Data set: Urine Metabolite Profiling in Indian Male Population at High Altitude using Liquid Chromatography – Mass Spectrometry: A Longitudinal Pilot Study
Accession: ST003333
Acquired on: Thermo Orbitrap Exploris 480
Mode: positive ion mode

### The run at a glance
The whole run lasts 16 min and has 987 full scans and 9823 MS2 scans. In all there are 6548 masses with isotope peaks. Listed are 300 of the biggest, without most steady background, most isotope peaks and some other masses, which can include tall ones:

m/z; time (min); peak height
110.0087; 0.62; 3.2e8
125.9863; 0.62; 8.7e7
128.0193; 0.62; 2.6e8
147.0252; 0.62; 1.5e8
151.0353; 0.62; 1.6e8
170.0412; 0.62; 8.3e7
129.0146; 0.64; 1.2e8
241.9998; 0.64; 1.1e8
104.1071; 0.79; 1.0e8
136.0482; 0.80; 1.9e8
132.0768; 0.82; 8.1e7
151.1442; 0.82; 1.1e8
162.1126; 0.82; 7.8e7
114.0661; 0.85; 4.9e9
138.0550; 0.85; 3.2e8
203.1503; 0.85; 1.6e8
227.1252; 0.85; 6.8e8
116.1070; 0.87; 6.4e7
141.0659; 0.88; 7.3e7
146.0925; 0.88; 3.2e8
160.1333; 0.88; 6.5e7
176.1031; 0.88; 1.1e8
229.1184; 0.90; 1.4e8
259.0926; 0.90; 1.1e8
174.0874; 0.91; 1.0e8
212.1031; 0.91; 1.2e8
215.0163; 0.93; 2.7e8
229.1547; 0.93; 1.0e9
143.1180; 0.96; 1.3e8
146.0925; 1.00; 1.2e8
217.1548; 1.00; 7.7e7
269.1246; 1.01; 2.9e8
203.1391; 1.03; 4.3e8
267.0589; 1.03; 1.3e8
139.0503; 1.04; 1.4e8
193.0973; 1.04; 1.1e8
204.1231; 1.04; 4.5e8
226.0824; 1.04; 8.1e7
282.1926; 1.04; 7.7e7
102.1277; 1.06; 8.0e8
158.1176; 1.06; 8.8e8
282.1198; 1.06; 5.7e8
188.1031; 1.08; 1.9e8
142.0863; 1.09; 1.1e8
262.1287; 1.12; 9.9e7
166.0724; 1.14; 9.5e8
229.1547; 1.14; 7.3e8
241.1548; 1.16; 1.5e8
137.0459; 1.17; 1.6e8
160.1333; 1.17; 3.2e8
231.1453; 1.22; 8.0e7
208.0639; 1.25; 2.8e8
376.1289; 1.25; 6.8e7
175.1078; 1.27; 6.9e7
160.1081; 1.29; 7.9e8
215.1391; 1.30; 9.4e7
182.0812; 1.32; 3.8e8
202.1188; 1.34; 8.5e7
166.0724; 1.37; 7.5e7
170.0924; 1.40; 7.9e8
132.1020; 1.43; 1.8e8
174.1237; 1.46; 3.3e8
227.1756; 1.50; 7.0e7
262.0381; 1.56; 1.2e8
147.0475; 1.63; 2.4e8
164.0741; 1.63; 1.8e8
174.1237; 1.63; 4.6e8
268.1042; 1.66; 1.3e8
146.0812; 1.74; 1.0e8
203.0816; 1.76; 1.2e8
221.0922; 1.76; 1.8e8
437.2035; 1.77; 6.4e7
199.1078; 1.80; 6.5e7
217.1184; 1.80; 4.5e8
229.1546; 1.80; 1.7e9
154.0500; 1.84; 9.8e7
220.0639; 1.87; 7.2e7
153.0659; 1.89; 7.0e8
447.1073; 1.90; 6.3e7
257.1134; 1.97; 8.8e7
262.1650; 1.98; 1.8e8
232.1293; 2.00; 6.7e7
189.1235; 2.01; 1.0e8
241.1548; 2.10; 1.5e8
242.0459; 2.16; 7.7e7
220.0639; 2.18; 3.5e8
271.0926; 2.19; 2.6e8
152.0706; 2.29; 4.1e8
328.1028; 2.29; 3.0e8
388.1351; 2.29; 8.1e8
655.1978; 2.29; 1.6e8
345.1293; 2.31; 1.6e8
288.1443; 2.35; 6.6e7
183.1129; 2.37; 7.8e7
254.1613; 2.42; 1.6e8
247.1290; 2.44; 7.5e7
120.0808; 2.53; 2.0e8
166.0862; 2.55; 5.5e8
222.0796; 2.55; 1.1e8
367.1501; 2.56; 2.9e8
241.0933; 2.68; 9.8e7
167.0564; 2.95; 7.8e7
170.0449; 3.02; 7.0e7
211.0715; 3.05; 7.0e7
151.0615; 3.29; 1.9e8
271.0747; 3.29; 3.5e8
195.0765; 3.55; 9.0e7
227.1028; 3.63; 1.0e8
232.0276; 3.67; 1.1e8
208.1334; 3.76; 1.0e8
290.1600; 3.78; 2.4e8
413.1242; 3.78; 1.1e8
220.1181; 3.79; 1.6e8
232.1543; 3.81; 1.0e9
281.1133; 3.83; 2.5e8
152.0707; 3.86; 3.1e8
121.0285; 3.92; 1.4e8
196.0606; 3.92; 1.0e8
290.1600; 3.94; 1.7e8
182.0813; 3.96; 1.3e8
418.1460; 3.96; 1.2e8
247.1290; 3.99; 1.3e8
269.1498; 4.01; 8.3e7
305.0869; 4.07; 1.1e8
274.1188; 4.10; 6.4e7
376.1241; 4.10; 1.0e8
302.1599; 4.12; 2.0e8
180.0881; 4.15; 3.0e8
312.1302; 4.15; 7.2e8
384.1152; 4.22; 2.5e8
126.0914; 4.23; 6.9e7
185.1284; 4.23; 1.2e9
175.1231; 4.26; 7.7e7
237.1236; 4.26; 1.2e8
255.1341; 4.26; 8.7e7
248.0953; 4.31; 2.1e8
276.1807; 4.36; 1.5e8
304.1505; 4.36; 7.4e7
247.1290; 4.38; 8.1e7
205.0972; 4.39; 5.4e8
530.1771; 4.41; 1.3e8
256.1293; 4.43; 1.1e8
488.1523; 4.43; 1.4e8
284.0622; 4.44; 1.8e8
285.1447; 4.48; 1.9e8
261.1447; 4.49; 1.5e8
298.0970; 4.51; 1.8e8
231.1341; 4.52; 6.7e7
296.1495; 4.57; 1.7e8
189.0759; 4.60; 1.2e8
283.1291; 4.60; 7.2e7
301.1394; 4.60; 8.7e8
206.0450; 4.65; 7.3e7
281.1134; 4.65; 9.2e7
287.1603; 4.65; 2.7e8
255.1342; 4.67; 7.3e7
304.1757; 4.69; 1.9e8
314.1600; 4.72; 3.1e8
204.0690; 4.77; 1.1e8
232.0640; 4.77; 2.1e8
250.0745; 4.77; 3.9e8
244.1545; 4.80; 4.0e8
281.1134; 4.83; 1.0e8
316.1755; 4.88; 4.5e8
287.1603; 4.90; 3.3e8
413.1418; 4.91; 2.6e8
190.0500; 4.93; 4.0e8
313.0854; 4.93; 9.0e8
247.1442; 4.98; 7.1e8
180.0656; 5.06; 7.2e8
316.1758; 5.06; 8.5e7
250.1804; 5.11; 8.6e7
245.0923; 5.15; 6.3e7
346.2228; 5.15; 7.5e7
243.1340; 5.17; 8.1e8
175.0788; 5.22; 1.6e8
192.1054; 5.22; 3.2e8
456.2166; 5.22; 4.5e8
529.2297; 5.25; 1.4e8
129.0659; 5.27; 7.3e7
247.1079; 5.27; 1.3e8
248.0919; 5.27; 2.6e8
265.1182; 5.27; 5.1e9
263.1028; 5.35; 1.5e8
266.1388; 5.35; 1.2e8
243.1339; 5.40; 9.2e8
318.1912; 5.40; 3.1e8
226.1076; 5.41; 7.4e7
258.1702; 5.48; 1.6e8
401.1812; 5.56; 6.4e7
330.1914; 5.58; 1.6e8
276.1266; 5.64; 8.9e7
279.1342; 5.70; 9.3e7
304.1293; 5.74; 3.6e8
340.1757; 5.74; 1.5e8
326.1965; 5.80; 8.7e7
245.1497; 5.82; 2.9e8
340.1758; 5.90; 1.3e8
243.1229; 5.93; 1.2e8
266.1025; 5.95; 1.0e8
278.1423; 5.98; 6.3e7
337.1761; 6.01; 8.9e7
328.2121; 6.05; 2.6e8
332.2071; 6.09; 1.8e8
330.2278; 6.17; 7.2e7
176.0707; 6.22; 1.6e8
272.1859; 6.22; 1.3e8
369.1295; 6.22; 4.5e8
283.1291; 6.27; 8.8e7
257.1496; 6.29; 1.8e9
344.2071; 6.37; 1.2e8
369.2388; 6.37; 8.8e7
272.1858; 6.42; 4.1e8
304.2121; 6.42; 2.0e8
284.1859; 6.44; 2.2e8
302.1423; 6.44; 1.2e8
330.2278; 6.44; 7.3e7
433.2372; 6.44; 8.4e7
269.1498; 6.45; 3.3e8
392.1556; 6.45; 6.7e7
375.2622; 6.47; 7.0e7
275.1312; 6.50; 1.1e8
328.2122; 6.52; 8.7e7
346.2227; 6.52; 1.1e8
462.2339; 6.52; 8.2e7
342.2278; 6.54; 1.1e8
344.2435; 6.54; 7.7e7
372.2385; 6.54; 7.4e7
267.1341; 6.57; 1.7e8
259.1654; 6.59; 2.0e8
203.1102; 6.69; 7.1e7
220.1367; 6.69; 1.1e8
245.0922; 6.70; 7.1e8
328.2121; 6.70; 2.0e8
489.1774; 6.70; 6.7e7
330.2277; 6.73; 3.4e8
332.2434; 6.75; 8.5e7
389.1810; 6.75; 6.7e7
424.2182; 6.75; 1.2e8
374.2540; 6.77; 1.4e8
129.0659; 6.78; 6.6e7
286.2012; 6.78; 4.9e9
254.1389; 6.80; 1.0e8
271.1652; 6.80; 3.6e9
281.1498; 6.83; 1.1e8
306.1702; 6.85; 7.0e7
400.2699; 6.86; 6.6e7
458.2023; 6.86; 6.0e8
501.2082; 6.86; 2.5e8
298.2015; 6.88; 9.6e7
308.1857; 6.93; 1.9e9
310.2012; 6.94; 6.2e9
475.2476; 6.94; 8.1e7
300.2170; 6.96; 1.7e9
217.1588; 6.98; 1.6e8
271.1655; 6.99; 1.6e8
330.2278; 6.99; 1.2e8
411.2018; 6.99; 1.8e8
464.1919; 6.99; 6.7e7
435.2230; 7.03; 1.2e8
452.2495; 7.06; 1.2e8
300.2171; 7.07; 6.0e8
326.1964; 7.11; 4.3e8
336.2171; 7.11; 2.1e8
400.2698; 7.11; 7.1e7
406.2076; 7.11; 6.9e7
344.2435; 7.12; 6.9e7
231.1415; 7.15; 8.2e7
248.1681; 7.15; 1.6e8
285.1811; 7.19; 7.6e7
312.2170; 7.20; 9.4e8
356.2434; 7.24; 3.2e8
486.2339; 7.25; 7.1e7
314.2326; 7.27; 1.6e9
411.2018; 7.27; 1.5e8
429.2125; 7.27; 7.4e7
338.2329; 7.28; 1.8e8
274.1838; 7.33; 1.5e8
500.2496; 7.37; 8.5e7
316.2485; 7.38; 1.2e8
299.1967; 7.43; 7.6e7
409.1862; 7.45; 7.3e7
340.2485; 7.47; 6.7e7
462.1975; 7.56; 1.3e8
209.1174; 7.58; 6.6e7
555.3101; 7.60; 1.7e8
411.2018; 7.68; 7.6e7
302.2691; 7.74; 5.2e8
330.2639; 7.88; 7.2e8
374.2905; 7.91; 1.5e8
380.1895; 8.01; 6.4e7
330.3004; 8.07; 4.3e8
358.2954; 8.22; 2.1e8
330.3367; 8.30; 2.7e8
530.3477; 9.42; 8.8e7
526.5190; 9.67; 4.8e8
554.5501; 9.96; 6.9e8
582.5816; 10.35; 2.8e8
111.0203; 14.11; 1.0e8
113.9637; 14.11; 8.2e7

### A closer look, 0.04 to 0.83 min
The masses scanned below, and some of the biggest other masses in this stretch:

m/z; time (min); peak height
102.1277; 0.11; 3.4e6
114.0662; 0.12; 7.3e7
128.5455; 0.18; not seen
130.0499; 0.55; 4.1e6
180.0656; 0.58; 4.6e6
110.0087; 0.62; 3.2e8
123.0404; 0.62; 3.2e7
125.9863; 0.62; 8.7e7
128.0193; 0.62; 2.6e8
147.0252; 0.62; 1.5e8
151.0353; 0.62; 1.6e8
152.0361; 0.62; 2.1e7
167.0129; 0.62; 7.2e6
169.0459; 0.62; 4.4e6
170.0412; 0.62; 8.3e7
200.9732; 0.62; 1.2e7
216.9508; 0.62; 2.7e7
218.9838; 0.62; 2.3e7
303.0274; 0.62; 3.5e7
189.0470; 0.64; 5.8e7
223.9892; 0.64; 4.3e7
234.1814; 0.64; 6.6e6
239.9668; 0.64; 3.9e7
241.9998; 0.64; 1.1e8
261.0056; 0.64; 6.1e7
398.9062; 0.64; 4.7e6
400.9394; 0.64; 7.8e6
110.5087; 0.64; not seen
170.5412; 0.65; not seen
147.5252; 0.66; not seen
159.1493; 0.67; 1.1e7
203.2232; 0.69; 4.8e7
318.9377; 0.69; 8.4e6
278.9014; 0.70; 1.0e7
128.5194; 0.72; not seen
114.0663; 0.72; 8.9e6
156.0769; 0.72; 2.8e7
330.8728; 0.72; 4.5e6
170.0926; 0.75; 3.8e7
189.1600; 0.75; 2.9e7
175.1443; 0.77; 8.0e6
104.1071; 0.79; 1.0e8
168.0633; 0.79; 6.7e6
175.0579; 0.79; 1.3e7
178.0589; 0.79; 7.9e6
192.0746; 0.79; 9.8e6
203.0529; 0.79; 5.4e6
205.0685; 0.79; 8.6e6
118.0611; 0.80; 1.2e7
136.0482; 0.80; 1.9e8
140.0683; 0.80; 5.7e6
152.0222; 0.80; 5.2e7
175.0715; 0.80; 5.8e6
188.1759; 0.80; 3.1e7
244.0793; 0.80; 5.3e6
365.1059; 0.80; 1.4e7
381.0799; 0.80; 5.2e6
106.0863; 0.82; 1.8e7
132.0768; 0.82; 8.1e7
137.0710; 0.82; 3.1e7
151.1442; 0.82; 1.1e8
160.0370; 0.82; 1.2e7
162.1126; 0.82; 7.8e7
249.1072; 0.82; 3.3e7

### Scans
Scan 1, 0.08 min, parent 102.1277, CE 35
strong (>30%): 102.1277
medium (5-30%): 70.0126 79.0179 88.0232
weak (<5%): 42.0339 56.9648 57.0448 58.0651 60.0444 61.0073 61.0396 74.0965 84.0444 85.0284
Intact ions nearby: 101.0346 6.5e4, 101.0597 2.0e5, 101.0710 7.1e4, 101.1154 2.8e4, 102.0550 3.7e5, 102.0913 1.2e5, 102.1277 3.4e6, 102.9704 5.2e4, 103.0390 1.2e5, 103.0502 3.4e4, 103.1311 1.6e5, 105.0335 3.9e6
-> The ion is C6H16N+. This scan alone may not settle the call.

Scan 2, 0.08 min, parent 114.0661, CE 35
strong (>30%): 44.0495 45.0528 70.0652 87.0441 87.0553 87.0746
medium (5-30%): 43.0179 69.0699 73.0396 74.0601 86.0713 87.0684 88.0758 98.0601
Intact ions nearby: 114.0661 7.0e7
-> Ion C4H8N3O+, likely [M+H]+ of C4H7N3O; structure open.

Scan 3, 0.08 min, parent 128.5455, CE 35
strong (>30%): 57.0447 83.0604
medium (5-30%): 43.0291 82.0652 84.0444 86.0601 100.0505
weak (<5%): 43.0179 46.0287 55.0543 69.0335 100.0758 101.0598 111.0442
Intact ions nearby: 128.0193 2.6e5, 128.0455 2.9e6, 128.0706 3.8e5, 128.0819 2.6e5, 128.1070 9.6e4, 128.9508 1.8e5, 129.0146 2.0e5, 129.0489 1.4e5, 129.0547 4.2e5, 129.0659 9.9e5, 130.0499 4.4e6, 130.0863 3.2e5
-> No confident match or formula.

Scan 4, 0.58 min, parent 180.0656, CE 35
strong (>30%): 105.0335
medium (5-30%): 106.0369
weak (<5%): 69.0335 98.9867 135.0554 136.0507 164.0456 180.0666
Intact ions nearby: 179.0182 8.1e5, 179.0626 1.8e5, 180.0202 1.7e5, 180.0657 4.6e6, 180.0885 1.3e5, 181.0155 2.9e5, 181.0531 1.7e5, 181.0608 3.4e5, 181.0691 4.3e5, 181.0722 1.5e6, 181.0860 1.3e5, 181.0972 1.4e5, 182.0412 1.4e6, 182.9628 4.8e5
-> The ion is C9H10NO3+. Class: Benzene and substituted derivatives.

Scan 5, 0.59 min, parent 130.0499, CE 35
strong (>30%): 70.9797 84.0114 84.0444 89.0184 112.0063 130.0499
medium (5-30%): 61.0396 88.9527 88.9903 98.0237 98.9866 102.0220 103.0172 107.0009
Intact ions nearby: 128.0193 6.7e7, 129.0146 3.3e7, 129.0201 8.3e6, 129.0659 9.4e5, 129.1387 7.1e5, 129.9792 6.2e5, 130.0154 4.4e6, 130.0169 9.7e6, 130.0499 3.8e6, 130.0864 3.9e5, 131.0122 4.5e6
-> Ion formula probably C5H8NO3+. Much of the strong signal is not assigned to this ion. The spectrum may be mixed.

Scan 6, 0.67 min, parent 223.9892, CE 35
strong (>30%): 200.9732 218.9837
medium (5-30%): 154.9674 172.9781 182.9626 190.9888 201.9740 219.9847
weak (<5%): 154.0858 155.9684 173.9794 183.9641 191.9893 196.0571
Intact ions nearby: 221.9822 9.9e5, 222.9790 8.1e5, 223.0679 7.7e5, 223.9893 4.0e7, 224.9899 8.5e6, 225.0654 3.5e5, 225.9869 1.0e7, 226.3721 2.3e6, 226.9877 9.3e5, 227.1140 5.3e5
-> Likely inorganic or metal-containing ion.

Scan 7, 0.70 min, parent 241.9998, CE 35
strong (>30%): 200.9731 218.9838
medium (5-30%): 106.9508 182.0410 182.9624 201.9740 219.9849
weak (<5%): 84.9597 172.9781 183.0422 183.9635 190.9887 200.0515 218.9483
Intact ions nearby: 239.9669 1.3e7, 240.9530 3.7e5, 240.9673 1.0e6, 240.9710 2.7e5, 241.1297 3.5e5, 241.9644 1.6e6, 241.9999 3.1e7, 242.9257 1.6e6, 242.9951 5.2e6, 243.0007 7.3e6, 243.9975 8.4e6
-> Likely inorganic or metal-containing ion.

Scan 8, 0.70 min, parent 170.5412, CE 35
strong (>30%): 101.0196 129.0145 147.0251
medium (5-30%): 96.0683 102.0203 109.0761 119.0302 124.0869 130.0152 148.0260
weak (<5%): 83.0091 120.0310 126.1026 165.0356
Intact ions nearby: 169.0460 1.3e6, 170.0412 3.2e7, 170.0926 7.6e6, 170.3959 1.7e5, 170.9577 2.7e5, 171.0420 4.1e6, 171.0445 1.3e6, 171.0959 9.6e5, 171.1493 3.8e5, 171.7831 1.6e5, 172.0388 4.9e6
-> No annotation.

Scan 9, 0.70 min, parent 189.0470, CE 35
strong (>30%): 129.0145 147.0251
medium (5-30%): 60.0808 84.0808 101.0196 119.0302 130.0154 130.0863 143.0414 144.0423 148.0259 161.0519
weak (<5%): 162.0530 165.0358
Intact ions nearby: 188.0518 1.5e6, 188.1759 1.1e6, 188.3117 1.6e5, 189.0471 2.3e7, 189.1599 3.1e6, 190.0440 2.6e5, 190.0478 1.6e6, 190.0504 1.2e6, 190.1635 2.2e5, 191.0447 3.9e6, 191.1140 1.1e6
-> Reads as magnesium adduct ion (MgC3H9N4O4+).

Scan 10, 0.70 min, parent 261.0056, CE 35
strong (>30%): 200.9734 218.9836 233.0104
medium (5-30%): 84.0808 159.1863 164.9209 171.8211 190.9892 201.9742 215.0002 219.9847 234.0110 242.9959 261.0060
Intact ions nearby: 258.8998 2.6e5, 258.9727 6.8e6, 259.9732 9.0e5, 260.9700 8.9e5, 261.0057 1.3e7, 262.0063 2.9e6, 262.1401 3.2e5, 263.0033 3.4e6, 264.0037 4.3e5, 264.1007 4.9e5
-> Likely inorganic or metal-containing ion. This scan alone may not settle the call.

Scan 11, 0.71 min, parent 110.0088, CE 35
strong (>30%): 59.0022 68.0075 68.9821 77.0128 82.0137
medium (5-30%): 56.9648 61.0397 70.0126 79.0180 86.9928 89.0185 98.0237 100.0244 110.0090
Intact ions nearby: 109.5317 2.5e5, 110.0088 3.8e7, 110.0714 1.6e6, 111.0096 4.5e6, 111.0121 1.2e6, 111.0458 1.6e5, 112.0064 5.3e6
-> Losses from the precursor: CO to 82.0137.

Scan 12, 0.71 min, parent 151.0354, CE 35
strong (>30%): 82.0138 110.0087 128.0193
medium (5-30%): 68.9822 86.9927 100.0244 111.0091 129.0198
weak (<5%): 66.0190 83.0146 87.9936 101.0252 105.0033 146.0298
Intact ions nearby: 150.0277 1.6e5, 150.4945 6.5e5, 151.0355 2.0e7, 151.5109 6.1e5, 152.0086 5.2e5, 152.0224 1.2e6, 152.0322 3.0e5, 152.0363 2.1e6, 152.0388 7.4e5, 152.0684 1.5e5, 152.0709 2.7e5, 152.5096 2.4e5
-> Reads as magnesium adduct ion (MgC5H7N2O2+). This scan alone may not settle the call.

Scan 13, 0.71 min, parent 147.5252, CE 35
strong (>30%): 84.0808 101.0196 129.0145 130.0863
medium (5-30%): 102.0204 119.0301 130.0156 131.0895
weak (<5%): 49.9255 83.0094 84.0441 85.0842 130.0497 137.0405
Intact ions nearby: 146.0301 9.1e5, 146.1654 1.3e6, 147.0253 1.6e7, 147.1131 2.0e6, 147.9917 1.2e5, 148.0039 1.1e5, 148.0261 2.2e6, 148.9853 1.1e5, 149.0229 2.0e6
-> No annotation.

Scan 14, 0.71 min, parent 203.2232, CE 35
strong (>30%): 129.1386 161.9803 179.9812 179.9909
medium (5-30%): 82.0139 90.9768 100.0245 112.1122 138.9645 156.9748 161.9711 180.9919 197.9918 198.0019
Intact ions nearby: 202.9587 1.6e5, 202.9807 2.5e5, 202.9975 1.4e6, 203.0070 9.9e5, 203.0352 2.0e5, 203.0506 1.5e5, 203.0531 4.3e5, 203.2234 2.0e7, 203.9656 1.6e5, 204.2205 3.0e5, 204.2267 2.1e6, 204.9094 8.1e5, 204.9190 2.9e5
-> The ion is C10H27N4+. Much of the strong signal is not assigned to this ion.

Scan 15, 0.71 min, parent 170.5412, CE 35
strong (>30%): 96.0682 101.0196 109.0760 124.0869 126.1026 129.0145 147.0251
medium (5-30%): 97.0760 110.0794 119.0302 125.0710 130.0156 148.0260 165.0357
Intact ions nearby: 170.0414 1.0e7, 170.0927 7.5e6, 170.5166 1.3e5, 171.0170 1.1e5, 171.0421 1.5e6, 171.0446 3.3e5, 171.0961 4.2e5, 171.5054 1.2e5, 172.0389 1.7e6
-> Not annotated.

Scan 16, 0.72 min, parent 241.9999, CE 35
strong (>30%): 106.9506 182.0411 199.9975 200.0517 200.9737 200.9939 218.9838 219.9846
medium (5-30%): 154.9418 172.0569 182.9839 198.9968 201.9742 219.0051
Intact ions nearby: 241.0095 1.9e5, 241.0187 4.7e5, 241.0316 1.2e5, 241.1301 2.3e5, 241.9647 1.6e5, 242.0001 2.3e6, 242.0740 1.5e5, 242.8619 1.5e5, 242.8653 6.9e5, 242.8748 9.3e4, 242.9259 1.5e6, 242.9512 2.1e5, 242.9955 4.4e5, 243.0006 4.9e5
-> Not annotated.

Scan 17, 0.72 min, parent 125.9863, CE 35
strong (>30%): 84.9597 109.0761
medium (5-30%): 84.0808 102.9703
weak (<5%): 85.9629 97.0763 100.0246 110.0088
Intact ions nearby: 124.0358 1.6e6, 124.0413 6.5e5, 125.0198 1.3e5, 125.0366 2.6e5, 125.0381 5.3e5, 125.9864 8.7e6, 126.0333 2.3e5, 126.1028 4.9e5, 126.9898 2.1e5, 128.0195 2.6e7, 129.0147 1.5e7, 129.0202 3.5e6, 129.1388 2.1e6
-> Likely inorganic or metal-containing ion. This scan alone may not settle the call.

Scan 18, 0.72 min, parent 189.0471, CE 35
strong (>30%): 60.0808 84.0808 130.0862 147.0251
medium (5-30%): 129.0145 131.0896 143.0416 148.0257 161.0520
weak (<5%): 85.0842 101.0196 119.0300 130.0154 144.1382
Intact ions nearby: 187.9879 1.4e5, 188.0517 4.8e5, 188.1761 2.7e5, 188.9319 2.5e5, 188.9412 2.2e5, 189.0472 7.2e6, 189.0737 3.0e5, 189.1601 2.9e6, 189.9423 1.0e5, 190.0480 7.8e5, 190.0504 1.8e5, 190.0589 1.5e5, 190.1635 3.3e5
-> Reads as magnesium adduct ion (MgC3H9N4O4+). This scan alone may not settle the call.

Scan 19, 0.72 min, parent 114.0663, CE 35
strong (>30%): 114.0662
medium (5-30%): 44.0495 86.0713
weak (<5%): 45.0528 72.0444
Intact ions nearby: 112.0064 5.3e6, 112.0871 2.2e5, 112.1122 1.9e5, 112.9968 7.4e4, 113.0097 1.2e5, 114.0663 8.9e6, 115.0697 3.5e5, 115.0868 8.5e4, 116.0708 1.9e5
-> Ion C4H8N3O+, likely [M+H]+ of C4H7N3O; structure open.
Chance of each structure for C4H7N3O [M+H]+:
  34% Creatinine, Cn1cc(O)nc1N
  66% something else

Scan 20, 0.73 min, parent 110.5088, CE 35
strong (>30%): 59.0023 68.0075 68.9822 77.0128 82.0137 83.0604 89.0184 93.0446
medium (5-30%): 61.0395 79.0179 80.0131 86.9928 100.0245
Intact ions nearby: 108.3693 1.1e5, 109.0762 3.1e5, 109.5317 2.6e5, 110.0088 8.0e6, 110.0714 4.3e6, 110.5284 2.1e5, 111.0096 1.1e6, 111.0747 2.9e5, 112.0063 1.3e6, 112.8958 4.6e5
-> No confident match or formula.

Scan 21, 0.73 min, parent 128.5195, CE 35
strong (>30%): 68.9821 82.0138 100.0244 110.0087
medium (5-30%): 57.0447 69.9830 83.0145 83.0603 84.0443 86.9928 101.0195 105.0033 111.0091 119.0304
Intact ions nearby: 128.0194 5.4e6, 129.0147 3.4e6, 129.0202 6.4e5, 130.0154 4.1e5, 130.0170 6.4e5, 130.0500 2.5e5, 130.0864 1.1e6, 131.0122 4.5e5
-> No annotation.

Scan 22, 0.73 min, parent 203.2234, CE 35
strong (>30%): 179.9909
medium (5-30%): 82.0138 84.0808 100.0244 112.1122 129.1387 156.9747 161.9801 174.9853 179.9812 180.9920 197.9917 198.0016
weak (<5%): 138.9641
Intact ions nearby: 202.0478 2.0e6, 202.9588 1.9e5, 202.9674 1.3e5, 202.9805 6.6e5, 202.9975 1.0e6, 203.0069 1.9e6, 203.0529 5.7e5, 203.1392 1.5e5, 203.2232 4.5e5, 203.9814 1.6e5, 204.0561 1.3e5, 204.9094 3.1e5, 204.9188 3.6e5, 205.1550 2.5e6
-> The ion is C10H27N4+. Much of the strong signal is not assigned to this ion. The spectrum may be mixed.

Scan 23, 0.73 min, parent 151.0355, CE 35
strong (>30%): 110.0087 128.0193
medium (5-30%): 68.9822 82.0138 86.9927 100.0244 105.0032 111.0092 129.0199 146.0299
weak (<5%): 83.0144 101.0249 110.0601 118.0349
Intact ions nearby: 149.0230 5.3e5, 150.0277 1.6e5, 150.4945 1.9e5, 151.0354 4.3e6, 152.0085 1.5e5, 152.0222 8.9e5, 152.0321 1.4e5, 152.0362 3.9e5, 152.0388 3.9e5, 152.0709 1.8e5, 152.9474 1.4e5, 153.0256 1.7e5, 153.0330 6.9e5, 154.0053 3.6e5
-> Reads as magnesium adduct ion (MgC5H7N2O2+).

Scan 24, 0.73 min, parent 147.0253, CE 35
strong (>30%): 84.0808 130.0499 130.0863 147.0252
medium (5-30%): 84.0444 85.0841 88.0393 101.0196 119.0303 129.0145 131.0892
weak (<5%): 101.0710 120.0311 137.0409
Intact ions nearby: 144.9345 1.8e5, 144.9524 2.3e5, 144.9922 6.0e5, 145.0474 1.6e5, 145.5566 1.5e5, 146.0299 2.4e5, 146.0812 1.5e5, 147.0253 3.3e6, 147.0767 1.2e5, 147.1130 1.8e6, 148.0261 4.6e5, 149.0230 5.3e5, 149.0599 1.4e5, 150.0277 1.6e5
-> Losses from the precursor: H2O to 129.0145, CO to 119.0303, CH2O2 to 101.0196.

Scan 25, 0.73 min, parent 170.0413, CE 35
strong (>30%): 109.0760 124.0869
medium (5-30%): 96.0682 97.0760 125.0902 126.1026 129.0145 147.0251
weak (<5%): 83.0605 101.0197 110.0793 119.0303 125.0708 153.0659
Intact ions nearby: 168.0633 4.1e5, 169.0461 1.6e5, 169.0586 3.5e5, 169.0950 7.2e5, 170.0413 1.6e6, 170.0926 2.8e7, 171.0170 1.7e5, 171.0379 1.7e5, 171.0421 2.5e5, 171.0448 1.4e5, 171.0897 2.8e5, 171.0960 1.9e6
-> Reads as magnesium adduct ion (MgC4H8N3O3+). This scan alone may not settle the call. The spectrum may be mixed.

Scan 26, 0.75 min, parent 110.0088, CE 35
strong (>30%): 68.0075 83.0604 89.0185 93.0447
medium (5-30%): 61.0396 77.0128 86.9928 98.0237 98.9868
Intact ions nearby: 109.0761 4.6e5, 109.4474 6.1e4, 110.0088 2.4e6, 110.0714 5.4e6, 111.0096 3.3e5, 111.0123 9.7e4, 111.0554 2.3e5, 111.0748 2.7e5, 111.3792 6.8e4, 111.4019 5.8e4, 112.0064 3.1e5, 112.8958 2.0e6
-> No annotation. The spectrum may be mixed.

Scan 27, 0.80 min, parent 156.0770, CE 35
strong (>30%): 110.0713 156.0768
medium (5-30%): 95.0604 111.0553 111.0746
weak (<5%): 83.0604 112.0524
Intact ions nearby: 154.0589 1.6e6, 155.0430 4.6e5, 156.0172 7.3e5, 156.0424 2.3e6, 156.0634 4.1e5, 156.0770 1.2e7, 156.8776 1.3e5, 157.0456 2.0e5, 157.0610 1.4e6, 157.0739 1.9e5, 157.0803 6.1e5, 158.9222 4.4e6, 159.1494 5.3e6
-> Likely histidine, NC(Cc1c[nH]cn1)C(=O)O (C6H9N3O2, [M+H]+). Class: Carboxylic acids and derivatives.
Chance of each structure for C6H9N3O2 [M+H]+:
  89% histidine, NC(Cc1c[nH]cn1)C(=O)O
  11% something else

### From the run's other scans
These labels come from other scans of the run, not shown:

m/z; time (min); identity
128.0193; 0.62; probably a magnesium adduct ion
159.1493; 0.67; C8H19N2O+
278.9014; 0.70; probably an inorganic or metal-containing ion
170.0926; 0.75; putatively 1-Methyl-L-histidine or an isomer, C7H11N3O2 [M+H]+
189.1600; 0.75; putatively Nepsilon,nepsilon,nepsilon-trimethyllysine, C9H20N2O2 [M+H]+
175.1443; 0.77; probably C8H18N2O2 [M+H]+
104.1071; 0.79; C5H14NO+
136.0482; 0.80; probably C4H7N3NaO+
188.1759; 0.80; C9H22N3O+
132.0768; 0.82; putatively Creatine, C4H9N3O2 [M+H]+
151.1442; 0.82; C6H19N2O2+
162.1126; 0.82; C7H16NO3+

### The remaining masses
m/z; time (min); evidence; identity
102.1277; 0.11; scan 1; probably C6H16N+
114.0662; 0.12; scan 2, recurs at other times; probably C4H7N3O [M+H]+ (perhaps background, or a peak's tail)
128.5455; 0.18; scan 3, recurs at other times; unlabelled (perhaps background, or a peak's tail)
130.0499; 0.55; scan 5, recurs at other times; tentatively C5H8NO3+ (the spectrum may be mixed) (perhaps background, or a peak's tail)
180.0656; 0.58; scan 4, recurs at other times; C9H10NO3+ (perhaps background, or a peak's tail)
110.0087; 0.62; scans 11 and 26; unlabelled
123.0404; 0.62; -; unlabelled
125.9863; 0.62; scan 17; probably an inorganic or metal-containing ion
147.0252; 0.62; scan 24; unlabelled
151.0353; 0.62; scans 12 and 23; probably a magnesium adduct ion
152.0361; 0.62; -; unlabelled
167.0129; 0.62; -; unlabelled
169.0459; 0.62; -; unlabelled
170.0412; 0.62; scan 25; probably a magnesium adduct ion
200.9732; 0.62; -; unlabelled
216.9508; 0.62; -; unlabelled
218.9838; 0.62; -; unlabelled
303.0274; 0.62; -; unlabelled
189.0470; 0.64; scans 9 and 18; probably a magnesium adduct ion
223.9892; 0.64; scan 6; probably an inorganic or metal-containing ion
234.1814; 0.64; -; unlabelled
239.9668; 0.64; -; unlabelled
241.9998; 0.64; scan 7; probably an inorganic or metal-containing ion
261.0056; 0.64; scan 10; probably an inorganic or metal-containing ion
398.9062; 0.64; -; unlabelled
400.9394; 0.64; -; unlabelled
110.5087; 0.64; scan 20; unlabelled
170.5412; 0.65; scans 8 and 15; unlabelled
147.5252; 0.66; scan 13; unlabelled
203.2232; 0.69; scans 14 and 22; probably C10H27N4+ (the spectrum may be mixed)
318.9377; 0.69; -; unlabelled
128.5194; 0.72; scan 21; unlabelled
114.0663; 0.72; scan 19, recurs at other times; probably C4H7N3O [M+H]+ (perhaps background, or a peak's tail)
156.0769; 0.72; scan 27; likely histidine, C6H9N3O2 [M+H]+
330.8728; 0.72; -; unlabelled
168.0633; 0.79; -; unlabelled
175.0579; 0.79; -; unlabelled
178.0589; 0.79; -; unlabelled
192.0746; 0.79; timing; probably [M+Na]+ of the molecule that gives 170.0926 (putatively 1-Methyl-L-histidine or an isomer)
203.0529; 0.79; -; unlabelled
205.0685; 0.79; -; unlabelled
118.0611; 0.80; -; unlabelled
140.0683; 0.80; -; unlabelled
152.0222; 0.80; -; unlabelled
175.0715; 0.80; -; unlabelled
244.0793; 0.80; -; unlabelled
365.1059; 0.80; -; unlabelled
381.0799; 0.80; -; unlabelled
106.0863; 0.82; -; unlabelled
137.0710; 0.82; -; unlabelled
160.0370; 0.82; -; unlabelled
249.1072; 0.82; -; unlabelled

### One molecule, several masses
- At 0.75 min, 2 masses probably come from one molecule, putatively 1-Methyl-L-histidine or an isomer (C7H11N3O2): 170.0926 [M+H]+ and 192.0746 [M+Na]+.